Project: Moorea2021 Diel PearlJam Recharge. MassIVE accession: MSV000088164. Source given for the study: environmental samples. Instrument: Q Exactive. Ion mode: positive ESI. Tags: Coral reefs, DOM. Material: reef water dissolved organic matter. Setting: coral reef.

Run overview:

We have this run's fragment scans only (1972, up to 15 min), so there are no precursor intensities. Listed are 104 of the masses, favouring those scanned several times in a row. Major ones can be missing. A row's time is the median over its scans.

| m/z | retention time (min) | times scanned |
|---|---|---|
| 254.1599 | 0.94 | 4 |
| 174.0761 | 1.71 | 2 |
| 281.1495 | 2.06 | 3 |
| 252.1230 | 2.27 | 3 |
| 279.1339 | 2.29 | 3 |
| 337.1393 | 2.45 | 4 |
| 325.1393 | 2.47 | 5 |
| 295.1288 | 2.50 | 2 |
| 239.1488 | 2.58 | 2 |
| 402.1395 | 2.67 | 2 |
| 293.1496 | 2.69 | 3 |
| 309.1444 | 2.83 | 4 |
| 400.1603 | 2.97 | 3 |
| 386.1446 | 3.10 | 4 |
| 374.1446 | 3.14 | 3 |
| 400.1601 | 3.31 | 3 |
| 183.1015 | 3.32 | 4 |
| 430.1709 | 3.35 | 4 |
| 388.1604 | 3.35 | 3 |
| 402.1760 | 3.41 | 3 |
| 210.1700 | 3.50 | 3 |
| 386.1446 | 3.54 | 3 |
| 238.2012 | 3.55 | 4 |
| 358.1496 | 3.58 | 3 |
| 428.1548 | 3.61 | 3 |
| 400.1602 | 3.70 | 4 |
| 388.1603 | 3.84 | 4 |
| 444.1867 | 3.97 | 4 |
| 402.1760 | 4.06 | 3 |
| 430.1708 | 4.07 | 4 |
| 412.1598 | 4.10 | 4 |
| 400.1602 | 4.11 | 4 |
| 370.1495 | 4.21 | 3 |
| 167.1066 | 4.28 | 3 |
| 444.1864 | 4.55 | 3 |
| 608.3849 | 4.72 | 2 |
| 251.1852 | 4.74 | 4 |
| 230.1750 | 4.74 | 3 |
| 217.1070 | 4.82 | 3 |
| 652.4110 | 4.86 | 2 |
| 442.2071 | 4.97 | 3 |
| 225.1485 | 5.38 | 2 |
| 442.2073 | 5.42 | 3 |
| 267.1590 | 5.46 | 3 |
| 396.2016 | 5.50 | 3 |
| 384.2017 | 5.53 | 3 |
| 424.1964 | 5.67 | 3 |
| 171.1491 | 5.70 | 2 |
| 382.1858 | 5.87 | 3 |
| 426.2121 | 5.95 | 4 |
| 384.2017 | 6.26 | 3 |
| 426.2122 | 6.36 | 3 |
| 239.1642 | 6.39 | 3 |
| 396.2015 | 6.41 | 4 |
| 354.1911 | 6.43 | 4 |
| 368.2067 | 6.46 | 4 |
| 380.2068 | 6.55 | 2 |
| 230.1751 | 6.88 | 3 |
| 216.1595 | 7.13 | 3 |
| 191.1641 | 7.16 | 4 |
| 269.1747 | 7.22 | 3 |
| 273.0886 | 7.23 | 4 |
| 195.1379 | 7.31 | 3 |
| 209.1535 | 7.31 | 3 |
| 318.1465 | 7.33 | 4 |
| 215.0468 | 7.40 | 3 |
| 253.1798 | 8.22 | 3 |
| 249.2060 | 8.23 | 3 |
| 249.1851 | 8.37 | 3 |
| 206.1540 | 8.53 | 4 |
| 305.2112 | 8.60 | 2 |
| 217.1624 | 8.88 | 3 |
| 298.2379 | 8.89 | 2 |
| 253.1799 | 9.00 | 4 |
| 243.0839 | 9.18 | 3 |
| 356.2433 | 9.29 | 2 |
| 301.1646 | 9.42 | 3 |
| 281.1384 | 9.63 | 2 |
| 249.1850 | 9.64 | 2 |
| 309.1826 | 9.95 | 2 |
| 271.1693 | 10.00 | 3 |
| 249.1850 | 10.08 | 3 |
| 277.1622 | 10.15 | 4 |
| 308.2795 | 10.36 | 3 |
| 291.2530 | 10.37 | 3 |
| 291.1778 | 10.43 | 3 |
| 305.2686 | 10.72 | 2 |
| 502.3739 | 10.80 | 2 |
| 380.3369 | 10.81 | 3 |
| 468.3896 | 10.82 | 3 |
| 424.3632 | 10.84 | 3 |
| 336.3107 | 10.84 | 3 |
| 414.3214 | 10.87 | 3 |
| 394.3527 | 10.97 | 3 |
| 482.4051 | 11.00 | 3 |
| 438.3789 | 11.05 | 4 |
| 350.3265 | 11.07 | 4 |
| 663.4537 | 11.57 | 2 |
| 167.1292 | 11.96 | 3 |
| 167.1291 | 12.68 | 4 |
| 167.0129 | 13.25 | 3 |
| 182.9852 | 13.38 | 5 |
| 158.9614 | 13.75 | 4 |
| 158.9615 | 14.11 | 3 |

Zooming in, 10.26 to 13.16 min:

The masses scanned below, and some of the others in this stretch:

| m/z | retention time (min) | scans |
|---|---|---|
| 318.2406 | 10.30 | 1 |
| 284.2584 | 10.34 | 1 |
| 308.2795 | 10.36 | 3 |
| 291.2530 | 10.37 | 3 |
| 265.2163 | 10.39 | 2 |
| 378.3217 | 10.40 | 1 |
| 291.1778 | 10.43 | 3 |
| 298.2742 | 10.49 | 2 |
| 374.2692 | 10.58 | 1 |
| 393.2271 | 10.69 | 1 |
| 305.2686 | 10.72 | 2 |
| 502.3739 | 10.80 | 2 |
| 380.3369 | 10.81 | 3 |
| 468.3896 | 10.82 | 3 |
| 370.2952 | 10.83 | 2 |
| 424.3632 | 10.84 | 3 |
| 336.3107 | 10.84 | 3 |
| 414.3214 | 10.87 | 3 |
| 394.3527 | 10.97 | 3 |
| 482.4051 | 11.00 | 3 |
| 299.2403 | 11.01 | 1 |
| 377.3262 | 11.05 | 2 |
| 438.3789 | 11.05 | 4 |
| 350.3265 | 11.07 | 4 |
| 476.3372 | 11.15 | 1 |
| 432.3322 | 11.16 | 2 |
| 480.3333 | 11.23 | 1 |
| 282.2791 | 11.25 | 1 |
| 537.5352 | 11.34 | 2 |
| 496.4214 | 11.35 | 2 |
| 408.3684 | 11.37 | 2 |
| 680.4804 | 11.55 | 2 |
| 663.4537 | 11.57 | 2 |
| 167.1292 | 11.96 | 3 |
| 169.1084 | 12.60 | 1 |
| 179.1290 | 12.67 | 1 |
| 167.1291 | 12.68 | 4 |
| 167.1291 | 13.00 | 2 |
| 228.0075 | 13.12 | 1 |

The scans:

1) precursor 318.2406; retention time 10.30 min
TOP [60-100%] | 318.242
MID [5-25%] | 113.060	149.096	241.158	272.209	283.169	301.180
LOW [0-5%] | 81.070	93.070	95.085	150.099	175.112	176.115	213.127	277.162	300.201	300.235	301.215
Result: Composition C18H33NNaO2+; not identified further. Another ion of the same compound would help confirm this.

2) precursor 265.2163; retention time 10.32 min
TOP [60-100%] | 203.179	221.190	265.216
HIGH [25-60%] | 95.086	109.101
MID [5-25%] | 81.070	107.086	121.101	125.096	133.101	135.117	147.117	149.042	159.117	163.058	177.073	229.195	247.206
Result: Composition C17H29O2+; not identified further. Estimated probability 1.00.
Fragment ions:
265.216 C17H29O2+ precursor
247.206 C17H27O+ (loss of H2O)
229.195 C17H25+ (loss of 2 H2O)
221.190 C15H25O+ (loss of C2H4O)
203.179 C15H23+ (loss of C2H6O2)
147.117 C11H15+
135.117 C10H15+
133.101 C10H13+
125.096 C8H13O+
121.101 C9H13+
109.101 C8H13+
107.086 C8H11+
95.086 C7H11+
81.070 C6H9+

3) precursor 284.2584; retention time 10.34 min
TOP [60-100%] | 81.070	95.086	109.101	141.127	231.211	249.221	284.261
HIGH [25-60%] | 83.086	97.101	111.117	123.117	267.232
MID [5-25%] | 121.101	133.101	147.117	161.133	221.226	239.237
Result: Composition C17H34NO2+; not identified further. Estimated probability 1.00.
Fragment ions:
284.261 C17H34NO2+ precursor
267.232 C17H31O2+ (loss of NH3)
249.221 C17H29O+ (loss of H2O + NH3)
239.237 C16H31O+ (loss of CH3NO)
231.211 C17H27+ (loss of 2 H2O + NH3)
221.226 C16H29+ (loss of CH5NO2)
147.117 C11H15+
141.127 C9H17O+
133.101 C10H13+
123.117 C9H15+
121.101 C9H13+
111.117 C8H15+
109.101 C8H13+
97.101 C7H13+
95.086 C7H11+
83.086 C6H11+
81.070 C6H9+

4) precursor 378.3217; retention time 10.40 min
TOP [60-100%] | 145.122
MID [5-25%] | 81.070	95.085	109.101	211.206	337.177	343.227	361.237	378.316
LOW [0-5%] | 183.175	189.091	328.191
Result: Composition C20H44NO5+; not identified further. Another ion of the same compound would help confirm this. Estimated probability 0.96.
Fragment ions:
183.175 C12H23O+
145.122 C8H17O2+
109.101 C8H13+
95.085 C7H11+
81.070 C6H9+

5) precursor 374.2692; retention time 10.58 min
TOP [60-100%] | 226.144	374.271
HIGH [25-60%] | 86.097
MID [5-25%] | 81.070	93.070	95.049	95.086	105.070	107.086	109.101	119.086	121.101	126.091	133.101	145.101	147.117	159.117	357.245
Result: Composition C23H36NO3+; not identified further. Estimated probability 1.00.
Fragment ions:
374.271 C23H36NO3+ precursor
226.144 C12H20NO3+
159.117 C12H15+
147.117 C11H15+
145.101 C11H13+
133.101 C10H13+
126.091 C7H12NO+
121.101 C9H13+
119.086 C9H11+
109.101 C8H13+
107.086 C8H11+
105.070 C8H9+
95.086 C7H11+
95.049 C6H7O+
93.070 C7H9+
86.097 C5H12N+
81.070 C6H9+

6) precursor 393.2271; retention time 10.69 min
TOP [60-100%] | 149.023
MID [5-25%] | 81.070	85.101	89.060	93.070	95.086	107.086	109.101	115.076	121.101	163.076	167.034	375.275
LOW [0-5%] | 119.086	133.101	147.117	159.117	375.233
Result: C22H33O6+; most likely C22H32O6 as [M+H]+. No structure assigned. Estimated probability 0.96.
Fragment ions:
167.034 C8H7O4+
163.076 C10H11O2+
149.023 C8H5O3+
133.101 C10H13+
121.101 C9H13+
119.086 C9H11+
115.076 C6H11O2+
109.101 C8H13+
107.086 C8H11+
95.086 C7H11+
93.070 C7H9+
85.101 C6H13+
81.070 C6H9+

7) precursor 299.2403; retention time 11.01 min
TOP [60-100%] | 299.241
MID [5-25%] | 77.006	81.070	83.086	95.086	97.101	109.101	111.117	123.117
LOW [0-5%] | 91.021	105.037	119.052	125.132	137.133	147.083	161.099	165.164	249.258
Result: C18H35OS+; most likely C18H34OS as [M+H]+. No structure assigned. Estimated probability 0.91.
Fragment ions:
299.241 C18H35OS+ precursor
249.258 C18H33+ (loss of H2OS)
165.164 C12H21+
161.099 C8H17OS+
147.083 C7H15OS+
137.133 C10H17+
125.132 C9H17+
123.117 C9H15+
119.052 C5H11OS+
111.117 C8H15+
109.101 C8H13+
105.037 C4H9OS+
97.101 C7H13+
95.086 C7H11+
91.021 C3H7OS+
83.086 C6H11+
81.070 C6H9+
77.006 C2H5OS+

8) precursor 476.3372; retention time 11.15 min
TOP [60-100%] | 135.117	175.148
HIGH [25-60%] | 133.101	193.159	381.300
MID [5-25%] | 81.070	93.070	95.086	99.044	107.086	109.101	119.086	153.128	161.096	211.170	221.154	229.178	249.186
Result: Best ion formula, uncertain: C28H46NO5+. Estimated probability 0.69.
Fragment ions:
381.300 C23H41O4+ (loss of C5H5NO)
249.186 C16H25O2+
221.154 C14H21O2+
211.170 C13H23O2+
193.159 C13H21O+
175.148 C13H19+
161.096 C11H13O+
153.128 C10H17O+
135.117 C10H15+
133.101 C10H13+
119.086 C9H11+
109.101 C8H13+
107.086 C8H11+
99.044 C5H7O2+
95.086 C7H11+
93.070 C7H9+
81.070 C6H9+

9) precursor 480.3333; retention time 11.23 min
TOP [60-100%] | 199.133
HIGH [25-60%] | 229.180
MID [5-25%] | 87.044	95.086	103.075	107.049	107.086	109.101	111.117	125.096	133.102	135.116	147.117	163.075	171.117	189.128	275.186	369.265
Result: Candidate ion formulas, none certain: C27H46NO6+ 0.40. Fragments with one fitting formula: 171.117 C13H15+, 147.117 C11H15+, 135.116 C10H15+, 133.102 C10H13+, 125.096 C8H13O+, 111.117 C8H15+, 109.101 C8H13+, 107.049 C7H7O+, 103.075 C5H11O2+, 95.086 C7H11+, 87.044 C4H7O2+.

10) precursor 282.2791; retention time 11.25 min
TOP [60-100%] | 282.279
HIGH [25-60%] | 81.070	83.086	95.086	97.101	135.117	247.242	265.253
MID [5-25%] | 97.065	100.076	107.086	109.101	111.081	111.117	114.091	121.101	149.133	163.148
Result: Composition C18H36NO+; not identified further. Possibly formed in the source. Estimated probability 1.00.
Fragment ions:
282.279 C18H36NO+ precursor
265.253 C18H33O+ (loss of NH3)
247.242 C18H31+ (loss of H2O + NH3)
149.133 C11H17+
135.117 C10H15+
121.101 C9H13+
114.091 C6H12NO+
111.117 C8H15+
111.081 C7H11O+
109.101 C8H13+
107.086 C8H11+
100.076 C5H10NO+
97.101 C7H13+
97.065 C6H9O+
95.086 C7H11+
83.086 C6H11+
81.070 C6H9+

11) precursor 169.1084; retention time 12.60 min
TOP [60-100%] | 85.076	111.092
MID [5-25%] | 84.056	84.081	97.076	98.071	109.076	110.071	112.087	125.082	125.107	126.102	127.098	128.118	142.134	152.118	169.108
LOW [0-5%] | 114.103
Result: Composition C7H13N4O+; not identified further. Estimated probability 0.98.
Fragment ions:
169.108 C7H13N4O+ precursor
127.098 C5H11N4+ (loss of C2H2O)
126.102 C6H12N3+ (loss of HNCO)
125.082 C5H9N4+ (loss of C2H4O)
114.103 C5H12N3+ (loss of C2HNO)
112.087 C5H10N3+ (loss of C2H3NO)
111.092 C6H11N2+ (loss of CH2N2O)
110.071 C5H8N3+ (loss of C2H5NO)
109.076 C6H9N2+ (loss of CH4N2O)
98.071 C4H8N3+ (loss of C3H5NO)
97.076 C5H9N2+ (loss of C2H4N2O)
85.076 C4H9N2+ (loss of C3H4N2O)
84.081 C5H10N+ (loss of C2H3N3O)
84.056 C3H6N3+ (loss of C4H7NO)

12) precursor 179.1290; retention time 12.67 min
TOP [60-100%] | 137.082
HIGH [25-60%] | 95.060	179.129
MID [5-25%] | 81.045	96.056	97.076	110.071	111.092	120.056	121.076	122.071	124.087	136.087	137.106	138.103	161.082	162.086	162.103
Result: Composition C9H15N4+; not identified further. Estimated probability 0.99.
Fragment ions:
179.129 C9H15N4+ precursor
162.103 C9H12N3+ (loss of NH3)
138.103 C7H12N3+ (loss of C2H3N)
137.082 C6H9N4+ (loss of C3H6)
136.087 C7H10N3+ (loss of C2H5N)
124.087 C6H10N3+ (loss of C3H5N)
122.071 C6H8N3+ (loss of C3H7N)
121.076 C7H9N2+ (loss of C2H6N2)
120.056 C6H6N3+ (loss of C3H9N)
111.092 C6H11N2+ (loss of C3H4N2)
110.071 C5H8N3+ (loss of C4H7N)
97.076 C5H9N2+ (loss of C4H6N2)
96.056 C4H6N3+ (loss of C5H9N)
95.060 C5H7N2+ (loss of C4H8N2)
81.045 C4H5N2+ (loss of C5H10N2)

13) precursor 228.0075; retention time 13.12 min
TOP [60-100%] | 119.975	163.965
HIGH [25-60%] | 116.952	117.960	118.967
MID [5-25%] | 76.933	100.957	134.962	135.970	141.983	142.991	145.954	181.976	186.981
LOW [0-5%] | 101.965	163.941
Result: Likely inorganic or metal-containing ion. Estimated probability 0.80.

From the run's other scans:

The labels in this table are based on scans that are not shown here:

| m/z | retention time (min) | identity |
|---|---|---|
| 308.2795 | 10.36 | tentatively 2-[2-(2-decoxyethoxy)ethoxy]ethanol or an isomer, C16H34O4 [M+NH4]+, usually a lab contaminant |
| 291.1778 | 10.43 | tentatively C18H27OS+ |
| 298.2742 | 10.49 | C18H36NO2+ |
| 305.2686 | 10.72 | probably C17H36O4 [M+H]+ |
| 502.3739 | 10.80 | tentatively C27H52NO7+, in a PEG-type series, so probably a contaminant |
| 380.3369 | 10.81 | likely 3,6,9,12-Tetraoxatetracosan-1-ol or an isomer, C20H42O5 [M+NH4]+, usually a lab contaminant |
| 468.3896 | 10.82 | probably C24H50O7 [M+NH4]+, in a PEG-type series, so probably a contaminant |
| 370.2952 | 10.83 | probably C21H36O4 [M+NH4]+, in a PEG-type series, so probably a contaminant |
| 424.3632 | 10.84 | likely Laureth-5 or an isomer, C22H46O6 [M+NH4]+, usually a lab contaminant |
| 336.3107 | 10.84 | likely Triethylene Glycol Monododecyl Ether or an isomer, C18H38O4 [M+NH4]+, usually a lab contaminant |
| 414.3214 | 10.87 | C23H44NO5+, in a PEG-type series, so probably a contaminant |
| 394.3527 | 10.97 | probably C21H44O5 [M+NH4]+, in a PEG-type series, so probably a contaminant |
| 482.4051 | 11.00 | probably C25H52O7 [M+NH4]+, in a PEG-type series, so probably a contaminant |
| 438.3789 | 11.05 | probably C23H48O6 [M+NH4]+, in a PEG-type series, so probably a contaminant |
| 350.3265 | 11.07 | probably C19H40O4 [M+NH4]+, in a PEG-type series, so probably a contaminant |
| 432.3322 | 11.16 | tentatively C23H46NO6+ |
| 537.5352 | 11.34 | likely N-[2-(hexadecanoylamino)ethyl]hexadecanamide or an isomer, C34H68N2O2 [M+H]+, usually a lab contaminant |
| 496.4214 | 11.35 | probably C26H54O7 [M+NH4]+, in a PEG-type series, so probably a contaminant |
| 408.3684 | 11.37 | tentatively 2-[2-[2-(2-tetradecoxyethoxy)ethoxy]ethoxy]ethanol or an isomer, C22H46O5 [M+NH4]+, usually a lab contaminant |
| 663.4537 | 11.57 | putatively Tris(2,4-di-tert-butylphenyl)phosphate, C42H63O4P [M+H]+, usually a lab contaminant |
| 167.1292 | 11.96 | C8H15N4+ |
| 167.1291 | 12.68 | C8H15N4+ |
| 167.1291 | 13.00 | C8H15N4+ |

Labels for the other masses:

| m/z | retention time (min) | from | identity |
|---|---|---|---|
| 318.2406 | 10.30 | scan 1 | probably C18H33NNaO2+ |
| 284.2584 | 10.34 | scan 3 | C17H34NO2+ |
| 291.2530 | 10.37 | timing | probably [M+H]+ of the molecule that gives 308.2795 (tentatively 2-[2-(2-decoxyethoxy)ethoxy]ethanol or an isomer), usually a lab contaminant |
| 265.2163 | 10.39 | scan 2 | C17H29O2+ |
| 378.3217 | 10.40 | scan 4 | probably C20H44NO5+ |
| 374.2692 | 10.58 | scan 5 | C23H36NO3+ |
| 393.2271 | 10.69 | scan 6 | probably C22H32O6 [M+H]+ |
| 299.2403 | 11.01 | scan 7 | probably C18H34OS [M+H]+ |
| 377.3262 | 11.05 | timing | probably [M+H]+ of the molecule that gives 394.3527 (C21H44O5), in a PEG-type series, so probably a contaminant |
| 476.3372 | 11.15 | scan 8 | tentatively C28H46NO5+ |
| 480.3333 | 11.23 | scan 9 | unknown |
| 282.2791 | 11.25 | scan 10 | C18H36NO+ |
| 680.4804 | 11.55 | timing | probably [M+NH4]+ of the molecule that gives 663.4537 (putatively Tris(2,4-di-tert-butylphenyl)phosphate), usually a lab contaminant |
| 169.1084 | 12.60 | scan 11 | C7H13N4O+ |
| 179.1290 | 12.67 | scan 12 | C9H15N4+ |
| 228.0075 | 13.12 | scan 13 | probably an inorganic or metal-containing ion |

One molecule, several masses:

- At 10.36 min, 2 masses probably come from one molecule, tentatively 2-[2-(2-decoxyethoxy)ethoxy]ethanol or an isomer (C16H34O4), usually a lab contaminant: 308.2795 [M+NH4]+ and 291.2530 [M+H]+.
- At 10.97 min, 2 masses probably come from one molecule, C21H44O5, in a PEG-type series, so probably a contaminant: 394.3527 [M+NH4]+ and 377.3262 [M+H]+.
- At 11.57 min, 2 masses probably come from one molecule, putatively Tris(2,4-di-tert-butylphenyl)phosphate (C42H63O4P), usually a lab contaminant: 663.4537 [M+H]+ and 680.4804 [M+NH4]+.